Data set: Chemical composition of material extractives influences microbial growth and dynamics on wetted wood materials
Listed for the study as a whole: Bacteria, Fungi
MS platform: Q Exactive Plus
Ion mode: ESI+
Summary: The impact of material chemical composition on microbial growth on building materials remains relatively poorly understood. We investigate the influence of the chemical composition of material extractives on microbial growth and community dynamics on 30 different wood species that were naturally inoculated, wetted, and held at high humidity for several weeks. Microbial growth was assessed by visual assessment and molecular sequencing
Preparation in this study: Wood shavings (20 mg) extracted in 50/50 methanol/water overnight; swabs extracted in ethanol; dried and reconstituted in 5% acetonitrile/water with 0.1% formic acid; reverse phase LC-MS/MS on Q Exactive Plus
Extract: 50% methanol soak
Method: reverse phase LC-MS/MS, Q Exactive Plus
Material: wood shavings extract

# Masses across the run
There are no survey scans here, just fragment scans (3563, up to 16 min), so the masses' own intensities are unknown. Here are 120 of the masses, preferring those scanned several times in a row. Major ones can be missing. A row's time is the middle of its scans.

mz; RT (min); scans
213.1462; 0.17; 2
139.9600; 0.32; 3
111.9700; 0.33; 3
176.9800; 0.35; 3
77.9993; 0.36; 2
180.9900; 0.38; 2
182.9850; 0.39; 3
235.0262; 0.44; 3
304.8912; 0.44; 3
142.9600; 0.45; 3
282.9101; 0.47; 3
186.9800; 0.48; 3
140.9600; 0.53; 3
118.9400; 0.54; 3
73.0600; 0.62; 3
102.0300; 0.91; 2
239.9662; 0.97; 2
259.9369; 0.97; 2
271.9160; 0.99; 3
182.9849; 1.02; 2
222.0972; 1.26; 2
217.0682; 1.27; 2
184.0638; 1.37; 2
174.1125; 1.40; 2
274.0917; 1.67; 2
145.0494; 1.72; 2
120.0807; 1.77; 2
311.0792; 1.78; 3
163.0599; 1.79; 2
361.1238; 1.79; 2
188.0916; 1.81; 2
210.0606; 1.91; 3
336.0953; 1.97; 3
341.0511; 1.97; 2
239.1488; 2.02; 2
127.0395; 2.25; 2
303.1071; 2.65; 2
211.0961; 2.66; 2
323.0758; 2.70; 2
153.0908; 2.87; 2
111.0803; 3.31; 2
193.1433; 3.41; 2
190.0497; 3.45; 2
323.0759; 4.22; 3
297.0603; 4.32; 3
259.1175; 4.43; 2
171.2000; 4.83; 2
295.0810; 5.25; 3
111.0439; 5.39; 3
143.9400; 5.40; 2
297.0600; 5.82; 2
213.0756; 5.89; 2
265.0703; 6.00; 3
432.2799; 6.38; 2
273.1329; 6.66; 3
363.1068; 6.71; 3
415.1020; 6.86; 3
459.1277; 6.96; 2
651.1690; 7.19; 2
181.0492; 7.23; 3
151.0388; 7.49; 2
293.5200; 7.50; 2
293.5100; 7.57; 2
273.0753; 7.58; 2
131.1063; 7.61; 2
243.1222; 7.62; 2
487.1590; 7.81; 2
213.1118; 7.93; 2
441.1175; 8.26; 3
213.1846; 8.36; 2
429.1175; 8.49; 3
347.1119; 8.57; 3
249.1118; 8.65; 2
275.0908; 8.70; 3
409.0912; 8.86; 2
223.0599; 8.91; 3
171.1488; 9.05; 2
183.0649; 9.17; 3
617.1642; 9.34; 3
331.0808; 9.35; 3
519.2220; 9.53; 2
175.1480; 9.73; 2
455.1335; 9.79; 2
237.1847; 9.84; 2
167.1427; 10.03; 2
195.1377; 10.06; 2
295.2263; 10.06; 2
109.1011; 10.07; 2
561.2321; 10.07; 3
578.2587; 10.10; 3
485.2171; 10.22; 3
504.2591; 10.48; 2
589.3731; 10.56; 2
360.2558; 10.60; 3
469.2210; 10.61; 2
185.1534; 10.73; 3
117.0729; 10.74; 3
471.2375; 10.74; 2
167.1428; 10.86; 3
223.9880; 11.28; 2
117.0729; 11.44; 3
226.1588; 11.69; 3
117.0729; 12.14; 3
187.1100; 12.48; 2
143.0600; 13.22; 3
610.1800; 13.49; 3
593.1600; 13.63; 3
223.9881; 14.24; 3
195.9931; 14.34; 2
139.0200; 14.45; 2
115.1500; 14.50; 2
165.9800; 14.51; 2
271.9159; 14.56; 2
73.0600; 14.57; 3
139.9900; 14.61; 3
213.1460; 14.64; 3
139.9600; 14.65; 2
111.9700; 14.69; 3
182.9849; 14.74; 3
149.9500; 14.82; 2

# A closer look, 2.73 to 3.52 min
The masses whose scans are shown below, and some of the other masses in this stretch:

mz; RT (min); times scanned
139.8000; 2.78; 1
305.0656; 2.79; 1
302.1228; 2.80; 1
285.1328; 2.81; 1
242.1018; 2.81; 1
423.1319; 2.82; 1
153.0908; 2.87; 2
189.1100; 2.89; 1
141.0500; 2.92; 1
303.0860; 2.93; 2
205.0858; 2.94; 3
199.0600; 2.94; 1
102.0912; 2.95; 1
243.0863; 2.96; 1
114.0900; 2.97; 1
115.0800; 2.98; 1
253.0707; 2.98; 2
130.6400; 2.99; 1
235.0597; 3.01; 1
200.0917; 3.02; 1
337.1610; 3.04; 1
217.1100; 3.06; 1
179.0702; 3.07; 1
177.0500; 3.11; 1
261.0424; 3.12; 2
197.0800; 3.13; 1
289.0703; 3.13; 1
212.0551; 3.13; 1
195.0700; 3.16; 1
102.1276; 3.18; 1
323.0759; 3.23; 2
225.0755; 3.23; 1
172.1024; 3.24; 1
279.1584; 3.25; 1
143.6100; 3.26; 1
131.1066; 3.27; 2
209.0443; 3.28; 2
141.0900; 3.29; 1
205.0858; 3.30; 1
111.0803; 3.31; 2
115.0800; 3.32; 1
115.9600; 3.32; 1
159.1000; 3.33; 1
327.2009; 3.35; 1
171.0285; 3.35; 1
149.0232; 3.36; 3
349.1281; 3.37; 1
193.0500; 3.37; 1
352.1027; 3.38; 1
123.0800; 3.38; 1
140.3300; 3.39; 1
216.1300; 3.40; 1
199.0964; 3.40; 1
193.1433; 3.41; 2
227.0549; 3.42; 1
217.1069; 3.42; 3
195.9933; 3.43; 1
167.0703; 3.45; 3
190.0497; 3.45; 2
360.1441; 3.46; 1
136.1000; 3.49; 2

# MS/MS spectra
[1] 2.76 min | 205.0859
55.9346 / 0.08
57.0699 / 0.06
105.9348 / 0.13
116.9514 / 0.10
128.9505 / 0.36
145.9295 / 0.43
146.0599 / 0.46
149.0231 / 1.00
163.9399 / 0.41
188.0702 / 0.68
Fragments: 149.0231 C8H5O3+, 57.0699 C4H9+. Ion formula probably C12H13O3+. Some main peaks are unassigned, so the spectrum may be mixed.

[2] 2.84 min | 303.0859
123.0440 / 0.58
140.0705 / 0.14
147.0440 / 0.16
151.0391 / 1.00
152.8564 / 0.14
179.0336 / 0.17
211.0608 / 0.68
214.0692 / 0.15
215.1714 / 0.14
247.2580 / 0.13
Peaks explained: 211.0608 C10H11O5+, 179.0336 C9H7O4+, 151.0391 C8H7O3+, 147.0440 C9H7O2+, 123.0440 C7H7O2+. The ion is C16H15O6+. Estimated probability 0.96.

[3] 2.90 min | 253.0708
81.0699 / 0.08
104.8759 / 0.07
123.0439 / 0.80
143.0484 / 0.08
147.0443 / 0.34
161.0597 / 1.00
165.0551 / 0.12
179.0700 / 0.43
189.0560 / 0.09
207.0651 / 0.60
Assigned ions: 207.0651 C11H11O4+, 179.0700 C10H11O3+, 165.0551 C9H9O3+, 161.0597 C10H9O2+, 147.0443 C9H7O2+, 123.0439 C7H7O2+. C12H13O6+; most likely C12H12O6 as [M+H]+. No structure assigned. Estimated probability 0.74.

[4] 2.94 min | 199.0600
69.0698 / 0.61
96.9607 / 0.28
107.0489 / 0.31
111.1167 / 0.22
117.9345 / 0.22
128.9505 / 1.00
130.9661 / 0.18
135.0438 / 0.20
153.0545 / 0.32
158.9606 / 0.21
Peaks explained: 153.0545 C8H9O3+, 135.0438 C8H7O2+, 107.0489 C7H7O+, 69.0698 C5H9+. C9H11O5+; most likely C9H10O5 as [M+H]+. No structure assigned. Some main peaks are unassigned, so the spectrum may be mixed.

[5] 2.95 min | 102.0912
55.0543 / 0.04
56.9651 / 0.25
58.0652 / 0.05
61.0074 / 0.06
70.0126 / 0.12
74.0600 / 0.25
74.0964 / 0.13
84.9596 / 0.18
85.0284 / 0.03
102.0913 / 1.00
Assigned ions: 74.0964 C4H12N+, 74.0600 C3H8NO+, 58.0652 C3H8N+, 55.0543 C4H7+. The ion is C5H12NO+.

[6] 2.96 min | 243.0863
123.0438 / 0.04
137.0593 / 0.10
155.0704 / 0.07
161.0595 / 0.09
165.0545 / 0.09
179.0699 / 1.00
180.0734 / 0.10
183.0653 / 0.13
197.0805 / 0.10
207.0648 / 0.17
Assigned product ions: 207.0648 C11H11O4+, 183.0653 C9H11O4+, 179.0699 C10H11O3+. C11H15O6+; most likely C11H14O6 as [M+H]+. No structure assigned. Estimated probability 0.98.

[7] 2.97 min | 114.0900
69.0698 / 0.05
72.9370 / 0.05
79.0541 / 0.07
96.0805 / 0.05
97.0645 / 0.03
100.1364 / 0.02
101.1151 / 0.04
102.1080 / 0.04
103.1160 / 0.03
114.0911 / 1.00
Assigned ions: 97.0645 C6H9O+, 96.0805 C6H10N+, 79.0541 C6H7+, 69.0698 C5H9+. C6H12NO+; most likely C6H11NO as [M+H]+. No structure assigned. Estimated probability 0.86.
Ranked candidates:
  Caprolactam, OC1=NCCCCC1 as [M+H]+, p=0.11
  Aminocaproic acid, NCCCCCC(=O)O as [M+H-H2O]+, p=0.11
  Cyclohexanone oxime, ON=C1CCCCC1 as [M+H]+, p=0.07
  other, p=0.71

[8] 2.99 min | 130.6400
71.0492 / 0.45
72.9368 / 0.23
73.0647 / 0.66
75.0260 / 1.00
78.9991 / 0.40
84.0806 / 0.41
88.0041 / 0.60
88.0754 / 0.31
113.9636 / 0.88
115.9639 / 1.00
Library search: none. No confident formula.

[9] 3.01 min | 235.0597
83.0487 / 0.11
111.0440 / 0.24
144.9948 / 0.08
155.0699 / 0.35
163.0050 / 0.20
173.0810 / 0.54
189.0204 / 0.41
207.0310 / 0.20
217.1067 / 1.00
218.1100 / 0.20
The ion is C12H11O5+. This ion alone may not settle the call. Some main peaks are unassigned, so the spectrum may be mixed.

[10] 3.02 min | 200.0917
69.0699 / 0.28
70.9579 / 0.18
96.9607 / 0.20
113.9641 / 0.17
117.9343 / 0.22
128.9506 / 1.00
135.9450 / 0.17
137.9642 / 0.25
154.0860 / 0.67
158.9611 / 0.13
Peaks explained: 154.0860 C8H12NO2+, 69.0699 C5H9+. Ion formula probably C9H14NO4+. Some main peaks are unassigned, so the spectrum may be mixed.

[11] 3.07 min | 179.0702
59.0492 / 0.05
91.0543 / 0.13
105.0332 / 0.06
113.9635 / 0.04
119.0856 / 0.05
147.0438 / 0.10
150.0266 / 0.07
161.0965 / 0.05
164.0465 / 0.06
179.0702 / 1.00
Assigned ions: 147.0438 C9H7O2+, 91.0543 C7H7+. The ion is C10H11O3+. Estimated probability 1.00.
Ranked candidates for C10H10O3 [M+H]+:
  Methyl 4-hydroxycinnamate, COC(=O)C=Cc1ccc(O)cc1, p=0.09
  Coniferyl aldehyde, COc1cc(C=CC=O)ccc1O, p=0.06
  other, p=0.85

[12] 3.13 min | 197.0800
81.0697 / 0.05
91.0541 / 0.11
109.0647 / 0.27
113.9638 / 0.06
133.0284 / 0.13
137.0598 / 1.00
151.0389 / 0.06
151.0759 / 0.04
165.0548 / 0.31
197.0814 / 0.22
Assigned product ions: 165.0548 C9H9O3+, 137.0598 C8H9O2+, 109.0647 C7H9O+. The ion is C10H13O4+. Estimated probability 1.00.

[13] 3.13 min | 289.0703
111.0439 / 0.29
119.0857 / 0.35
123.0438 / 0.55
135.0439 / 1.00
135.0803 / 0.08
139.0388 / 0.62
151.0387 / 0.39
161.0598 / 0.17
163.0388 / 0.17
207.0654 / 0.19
Assigned ions: 139.0388 C7H7O3+, 135.0439 C8H7O2+. C15H13O6+; most likely C15H12O6 as [M+H]+. No structure assigned. Estimated probability 0.92.
Ranked candidates for C15H12O6 [M+H]+:
  2-(3,4-dihydroxyphenyl)-2H-chromene-3,5,7-triol, OC1=Cc2c(O)cc(O)cc2OC1c1ccc(O)c(O)c1, p=0.12
  Oc1ccc2c(c1)OC1c3c(O)cc(O)cc3OC2C1O, p=0.06
  2-(2,6-dihydroxyphenyl)-5,7-dihydroxy-4H-chromen-3-one, O=C1Cc2c(O)cc(O)cc2OC1c1c(O)cccc1O, p=0.05
  other, p=0.77

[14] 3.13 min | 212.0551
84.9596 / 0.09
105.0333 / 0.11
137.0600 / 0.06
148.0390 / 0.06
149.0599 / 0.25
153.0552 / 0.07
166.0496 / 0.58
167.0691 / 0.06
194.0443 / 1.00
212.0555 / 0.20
Fragment formulas: 194.0443 C9H8NO4+, 166.0496 C8H8NO3+, 153.0552 C8H9O3+, 105.0333 C7H5O+. C9H10NO5+; most likely C9H9NO5 as [M+H]+. No structure assigned. Estimated probability 0.94.
Ranked candidates for C9H9NO5 [M+H]+:
  O=CC1=CC=C(C(=O)O)NC(C(=O)O)C1, p=0.04
  DIMBOA, COc1ccc2c(c1)OC(O)C(=O)N2O, p=0.04
  O=CC(C(=O)O)=C1C=CNC(C(=O)O)C1, p=0.04
  other, p=0.88

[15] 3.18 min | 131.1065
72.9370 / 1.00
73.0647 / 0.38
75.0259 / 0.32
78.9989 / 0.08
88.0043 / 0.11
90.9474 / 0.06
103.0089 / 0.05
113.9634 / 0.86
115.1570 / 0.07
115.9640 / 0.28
C7H15O2+; most likely C7H14O2 as [M+H]+. No structure assigned. Some main peaks are unassigned, so the spectrum may be mixed.

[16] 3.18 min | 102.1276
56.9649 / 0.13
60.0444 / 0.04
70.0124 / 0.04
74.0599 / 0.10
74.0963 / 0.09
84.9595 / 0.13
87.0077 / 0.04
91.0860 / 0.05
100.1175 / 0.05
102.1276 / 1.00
C6H16N+; most likely C6H15N as [M+H]+. No structure assigned.

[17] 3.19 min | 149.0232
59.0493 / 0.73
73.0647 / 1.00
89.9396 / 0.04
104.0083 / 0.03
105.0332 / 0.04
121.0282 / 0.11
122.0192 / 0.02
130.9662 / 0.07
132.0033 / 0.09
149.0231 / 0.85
Ion formula probably C8H5O3+. This scan alone may not settle the call. Some main peaks are unassigned, so the spectrum may be mixed.

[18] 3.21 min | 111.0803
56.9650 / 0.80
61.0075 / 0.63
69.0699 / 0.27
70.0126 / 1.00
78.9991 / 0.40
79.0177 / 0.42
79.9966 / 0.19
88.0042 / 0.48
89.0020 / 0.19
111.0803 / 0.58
C7H11O+; most likely C7H10O as [M+H]+. No structure assigned. Some main peaks are unassigned, so the spectrum may be mixed.

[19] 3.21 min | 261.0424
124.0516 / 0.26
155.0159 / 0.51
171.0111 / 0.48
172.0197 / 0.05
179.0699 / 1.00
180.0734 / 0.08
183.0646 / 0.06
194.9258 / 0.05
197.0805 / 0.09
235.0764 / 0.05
C10H13O6S+; most likely C10H12O6S as [M+H]+. No structure assigned. Estimated probability 0.92.

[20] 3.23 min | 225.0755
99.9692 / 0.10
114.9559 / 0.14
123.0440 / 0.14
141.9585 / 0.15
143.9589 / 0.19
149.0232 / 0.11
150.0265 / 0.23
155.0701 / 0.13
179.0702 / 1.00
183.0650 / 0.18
Assigned product ions: 183.0650 C9H11O4+, 179.0702 C10H11O3+, 155.0701 C8H11O3+, 149.0232 C8H5O3+, 123.0440 C7H7O2+. C11H13O5+; most likely C11H12O5 as [M+H]+. No structure assigned. Estimated probability 0.95.

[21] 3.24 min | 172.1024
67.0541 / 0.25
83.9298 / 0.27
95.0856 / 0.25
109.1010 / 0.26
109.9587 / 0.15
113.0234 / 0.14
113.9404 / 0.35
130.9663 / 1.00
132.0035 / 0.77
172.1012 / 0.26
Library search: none. No confident formula. Low-mass fragments fit 109.1010 C8H13+, 95.0856 C7H11+.

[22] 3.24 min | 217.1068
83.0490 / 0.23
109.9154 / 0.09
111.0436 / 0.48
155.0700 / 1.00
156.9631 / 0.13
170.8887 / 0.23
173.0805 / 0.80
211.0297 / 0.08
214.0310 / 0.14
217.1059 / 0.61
Assigned product ions: 173.0805 C8H13O4+, 155.0700 C8H11O3+, 111.0436 C6H7O2+, 83.0490 C5H7O+. Tentatively Lactone G (AA-DEG), O=C1CCCCC(=O)OCCOCCO1 (C10H16O5, [M+H]+). Estimated probability 0.64.
Ranked candidates:
  Lactone G (AA-DEG), O=C1CCCCC(=O)OCCOCCO1 as [M+H]+, p=0.64
  bis(2-hydroxyethyl) hexanedioate, O=C(CCCCC(=O)OCCO)OCCO as [M+H-H2O]+, p=0.07
  6-[2-(2-hydroxyethoxy)ethoxy]-6-oxohexanoic acid, O=C(O)CCCCC(=O)OCCOCCO as [M+H-H2O]+, p=0.06
  other, p=0.23

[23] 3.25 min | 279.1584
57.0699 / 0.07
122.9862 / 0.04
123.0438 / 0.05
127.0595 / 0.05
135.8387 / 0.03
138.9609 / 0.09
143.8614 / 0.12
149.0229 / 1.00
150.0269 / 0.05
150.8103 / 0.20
Fragments: 149.0229 C8H5O3+, 123.0438 C7H7O2+, 57.0699 C4H9+. C16H23O4+; most likely C16H22O4 as [M+H]+. No structure assigned. Estimated probability 0.91. Likely class: Benzene and substituted derivatives.
Ranked candidates for C16H22O4 [M+H]+:
  Dibutyl phthalate, CCCCOC(=O)c1ccccc1C(=O)OCCCC, p=0.43
  Diisobutyl phthalate, CC(C)COC(=O)c1ccccc1C(=O)OCC(C)C, p=0.07
  Octyl hydrogen phthalate, CCCCCCCCOC(=O)c1ccccc1C(=O)O, p=0.04
  other, p=0.46

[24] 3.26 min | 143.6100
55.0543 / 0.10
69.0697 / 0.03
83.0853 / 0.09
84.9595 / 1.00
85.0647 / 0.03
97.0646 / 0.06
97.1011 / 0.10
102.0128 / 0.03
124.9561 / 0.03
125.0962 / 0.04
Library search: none. No confident formula.

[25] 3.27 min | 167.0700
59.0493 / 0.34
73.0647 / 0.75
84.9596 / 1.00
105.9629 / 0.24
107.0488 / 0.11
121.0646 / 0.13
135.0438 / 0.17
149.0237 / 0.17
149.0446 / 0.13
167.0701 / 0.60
Assigned ions: 135.0438 C8H7O2+, 121.0646 C8H9O+, 59.0493 C3H7O+. C9H11O3+; most likely C9H10O3 as [M+H]+. No structure assigned.

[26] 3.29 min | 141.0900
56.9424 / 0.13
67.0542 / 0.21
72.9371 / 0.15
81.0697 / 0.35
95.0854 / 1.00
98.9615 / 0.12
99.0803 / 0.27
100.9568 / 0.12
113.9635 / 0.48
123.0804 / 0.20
Fragments: 95.0854 C7H11+, 81.0697 C6H9+. The ion is C8H13O2+. Estimated probability 0.92.

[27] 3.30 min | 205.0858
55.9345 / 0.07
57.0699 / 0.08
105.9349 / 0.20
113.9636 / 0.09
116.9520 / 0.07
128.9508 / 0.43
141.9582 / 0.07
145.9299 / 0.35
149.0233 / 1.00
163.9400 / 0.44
Fragments: 149.0233 C8H5O3+, 57.0699 C4H9+. Ion formula probably C12H13O3+. Possibly formed in the source. Some main peaks are unassigned, so the spectrum may be mixed.

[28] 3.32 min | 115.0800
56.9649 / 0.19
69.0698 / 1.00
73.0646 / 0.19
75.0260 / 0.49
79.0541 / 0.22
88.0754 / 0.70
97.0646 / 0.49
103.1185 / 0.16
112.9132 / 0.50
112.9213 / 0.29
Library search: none. No confident formula.

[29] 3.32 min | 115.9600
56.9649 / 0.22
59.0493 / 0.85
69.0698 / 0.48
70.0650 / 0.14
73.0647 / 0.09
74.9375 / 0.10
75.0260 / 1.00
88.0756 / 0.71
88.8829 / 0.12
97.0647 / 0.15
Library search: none. No confident formula.

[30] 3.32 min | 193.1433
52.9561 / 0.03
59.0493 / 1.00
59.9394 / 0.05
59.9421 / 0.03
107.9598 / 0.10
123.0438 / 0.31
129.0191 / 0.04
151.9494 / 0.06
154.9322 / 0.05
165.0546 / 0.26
C9H21O4+; most likely C9H20O4 as [M+H]+. No structure assigned. Estimated probability 0.96. Likely class: Organooxygen compounds.
Ranked candidates for C9H20O4 [M+H]+:
  2-[2-(2-hydroxypropoxy)propoxy]propan-1-ol, CC(O)COC(C)COC(C)CO, p=0.11
  other, p=0.89

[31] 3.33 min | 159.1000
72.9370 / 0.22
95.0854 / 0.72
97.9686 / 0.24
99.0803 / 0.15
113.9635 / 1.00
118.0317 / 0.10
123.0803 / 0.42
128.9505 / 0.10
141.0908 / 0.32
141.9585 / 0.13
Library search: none. No confident formula. Low-mass fragments fit 95.0854 C7H11+.

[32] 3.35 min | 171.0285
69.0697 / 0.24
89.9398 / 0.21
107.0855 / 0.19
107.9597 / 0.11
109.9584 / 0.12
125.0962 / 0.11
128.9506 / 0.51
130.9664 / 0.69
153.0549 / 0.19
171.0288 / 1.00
C7H7O5+; most likely C7H6O5 as [M+H]+. No structure assigned.

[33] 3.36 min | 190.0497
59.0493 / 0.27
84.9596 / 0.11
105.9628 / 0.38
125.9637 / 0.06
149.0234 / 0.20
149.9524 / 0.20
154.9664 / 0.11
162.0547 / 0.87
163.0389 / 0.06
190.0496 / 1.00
Fragments: 163.0389 C9H7O3+, 162.0547 C9H8NO2+, 149.0234 C8H5O3+. C10H8NO3+; most likely C10H7NO3 as [M+H]+. No structure assigned.

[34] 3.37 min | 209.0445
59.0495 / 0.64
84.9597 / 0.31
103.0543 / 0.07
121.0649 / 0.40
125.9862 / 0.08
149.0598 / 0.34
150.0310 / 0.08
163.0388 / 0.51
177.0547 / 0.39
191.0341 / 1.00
Assigned ions: 191.0341 C10H7O4+, 163.0388 C9H7O3+. C10H9O5+; most likely C10H8O5 as [M+H]+. No structure assigned. Estimated probability 0.81.

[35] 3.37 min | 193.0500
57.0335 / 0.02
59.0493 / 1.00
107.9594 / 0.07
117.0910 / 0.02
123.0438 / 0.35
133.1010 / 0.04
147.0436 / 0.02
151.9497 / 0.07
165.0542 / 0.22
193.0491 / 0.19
Fragments: 165.0542 C9H9O3+, 123.0438 C7H7O2+. The ion is C10H9O4+.

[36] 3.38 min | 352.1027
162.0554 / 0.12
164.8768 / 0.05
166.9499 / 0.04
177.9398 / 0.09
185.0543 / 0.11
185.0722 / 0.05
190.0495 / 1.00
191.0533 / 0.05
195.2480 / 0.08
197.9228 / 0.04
Assigned ions: 190.0495 C10H8NO3+, 162.0554 C9H8NO2+. Ion formula probably C16H18NO8+. Estimated probability 0.60.

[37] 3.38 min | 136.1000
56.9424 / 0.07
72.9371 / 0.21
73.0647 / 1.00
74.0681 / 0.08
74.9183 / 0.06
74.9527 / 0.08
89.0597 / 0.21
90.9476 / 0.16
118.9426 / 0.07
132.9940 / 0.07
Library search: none. No confident formula.

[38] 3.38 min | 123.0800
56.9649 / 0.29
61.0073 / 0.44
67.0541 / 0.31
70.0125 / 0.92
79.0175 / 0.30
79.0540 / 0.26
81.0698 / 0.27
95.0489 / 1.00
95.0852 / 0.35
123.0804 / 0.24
Fragment formulas: 95.0852 C7H11+, 95.0489 C6H7O+, 79.0175 C5H3O+, 67.0541 C5H7+. C8H11O+; most likely C8H10O as [M+H]+. No structure assigned. Estimated probability 0.95.
Ranked candidates for C8H10O [M+H]+:
  1-Phenylethanol, CC(O)c1ccccc1, p=0.04
  2-Methylbenzyl alcohol, Cc1ccccc1CO, p=0.04
  3-methylbenzyl alcohol, Cc1cccc(CO)c1, p=0.04
  other, p=0.88

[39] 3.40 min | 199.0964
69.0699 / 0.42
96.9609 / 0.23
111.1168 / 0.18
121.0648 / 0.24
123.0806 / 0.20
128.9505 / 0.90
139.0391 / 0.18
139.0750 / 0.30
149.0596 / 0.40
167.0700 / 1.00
Peaks explained: 167.0700 C9H11O3+, 149.0596 C9H9O2+, 139.0750 C8H11O2+, 123.0806 C8H11O+, 121.0648 C8H9O+, 69.0699 C5H9+. The ion is C10H15O4+. Estimated probability 1.00.

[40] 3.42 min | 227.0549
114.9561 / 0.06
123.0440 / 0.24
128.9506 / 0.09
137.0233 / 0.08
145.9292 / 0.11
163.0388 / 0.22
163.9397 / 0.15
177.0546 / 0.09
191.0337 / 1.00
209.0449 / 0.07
Assigned ions: 209.0449 C10H9O5+, 191.0337 C10H7O4+, 163.0388 C9H7O3+, 137.0233 C7H5O3+, 123.0440 C7H7O2+. C10H11O6+; most likely C10H10O6 as [M+H]+. No structure assigned. Estimated probability 0.97.

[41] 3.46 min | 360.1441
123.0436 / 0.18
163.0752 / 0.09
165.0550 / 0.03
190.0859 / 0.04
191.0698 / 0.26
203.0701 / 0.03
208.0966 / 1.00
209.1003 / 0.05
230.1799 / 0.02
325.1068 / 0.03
Assigned product ions: 208.0966 C11H14NO3+, 191.0698 C11H11O3+, 123.0436 C7H7O2+. The ion is C19H22NO6+. Estimated probability 0.99. Likely class: Flavonoids.

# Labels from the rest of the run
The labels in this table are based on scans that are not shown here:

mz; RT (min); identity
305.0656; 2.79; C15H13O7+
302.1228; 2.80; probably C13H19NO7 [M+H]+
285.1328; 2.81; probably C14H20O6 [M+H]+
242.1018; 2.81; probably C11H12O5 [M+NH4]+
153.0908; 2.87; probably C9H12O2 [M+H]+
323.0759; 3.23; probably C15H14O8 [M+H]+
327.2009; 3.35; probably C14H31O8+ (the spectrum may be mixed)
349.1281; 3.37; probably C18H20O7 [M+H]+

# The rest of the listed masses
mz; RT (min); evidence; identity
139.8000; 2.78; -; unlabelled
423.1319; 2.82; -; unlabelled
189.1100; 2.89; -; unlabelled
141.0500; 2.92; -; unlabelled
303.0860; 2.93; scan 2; C16H15O6+
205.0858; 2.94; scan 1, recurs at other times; tentatively C12H13O3+ (the spectrum may be mixed) (perhaps background, or a peak's tail)
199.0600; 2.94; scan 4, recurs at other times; probably C9H10O5 [M+H]+ (the spectrum may be mixed) (perhaps background, or a peak's tail)
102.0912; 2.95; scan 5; probably C5H12NO+
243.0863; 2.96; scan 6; probably C11H14O6 [M+H]+
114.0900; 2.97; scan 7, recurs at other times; probably C6H11NO [M+H]+ (perhaps background, or a peak's tail)
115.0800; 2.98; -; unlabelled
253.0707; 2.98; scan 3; probably C12H12O6 [M+H]+
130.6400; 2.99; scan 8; unlabelled
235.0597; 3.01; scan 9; probably C12H11O5+ (the spectrum may be mixed)
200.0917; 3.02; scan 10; tentatively C9H14NO4+ (the spectrum may be mixed)
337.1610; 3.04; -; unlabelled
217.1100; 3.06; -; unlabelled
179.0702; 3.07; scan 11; C10H11O3+
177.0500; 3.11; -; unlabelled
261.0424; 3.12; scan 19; probably C10H12O6S [M+H]+
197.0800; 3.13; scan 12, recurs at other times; C10H13O4+ (perhaps background, or a peak's tail)
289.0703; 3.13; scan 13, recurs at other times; probably C15H12O6 [M+H]+ (perhaps background, or a peak's tail)
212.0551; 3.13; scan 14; probably C9H9NO5 [M+H]+
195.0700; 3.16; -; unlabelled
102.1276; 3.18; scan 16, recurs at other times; probably C6H15N [M+H]+ (perhaps background, or a peak's tail)
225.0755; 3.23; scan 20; probably C11H12O5 [M+H]+
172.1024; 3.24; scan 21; unlabelled
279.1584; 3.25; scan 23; probably C16H22O4 [M+H]+
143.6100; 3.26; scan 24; unlabelled
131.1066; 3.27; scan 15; probably C7H14O2 [M+H]+ (the spectrum may be mixed)
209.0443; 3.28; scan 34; probably C10H8O5 [M+H]+
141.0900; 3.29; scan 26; C8H13O2+
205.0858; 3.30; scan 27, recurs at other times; tentatively C12H13O3+ (the spectrum may be mixed) (perhaps background, or a peak's tail)
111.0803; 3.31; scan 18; probably C7H10O [M+H]+ (the spectrum may be mixed)
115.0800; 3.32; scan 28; unlabelled
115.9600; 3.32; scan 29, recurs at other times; unlabelled (perhaps background, or a peak's tail)
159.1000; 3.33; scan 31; unlabelled
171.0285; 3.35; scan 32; probably C7H6O5 [M+H]+
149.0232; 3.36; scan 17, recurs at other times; tentatively C8H5O3+ (the spectrum may be mixed) (perhaps background, or a peak's tail)
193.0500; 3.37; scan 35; probably C10H9O4+
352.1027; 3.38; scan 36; tentatively C16H18NO8+
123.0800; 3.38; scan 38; probably C8H10O [M+H]+
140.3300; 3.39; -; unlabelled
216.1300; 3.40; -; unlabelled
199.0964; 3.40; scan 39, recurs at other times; C10H15O4+ (perhaps background, or a peak's tail)
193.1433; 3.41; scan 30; probably C9H20O4 [M+H]+
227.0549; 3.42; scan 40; probably C10H10O6 [M+H]+
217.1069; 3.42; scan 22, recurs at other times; tentatively Lactone G (AA-DEG), C10H16O5 [M+H]+, usually a lab contaminant (perhaps background, or a peak's tail)
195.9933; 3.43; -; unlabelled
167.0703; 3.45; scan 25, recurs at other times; probably C9H10O3 [M+H]+ (perhaps background, or a peak's tail)
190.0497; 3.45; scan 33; probably C10H7NO3 [M+H]+
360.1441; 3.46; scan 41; C19H22NO6+
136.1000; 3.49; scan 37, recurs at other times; unlabelled (perhaps background, or a peak's tail)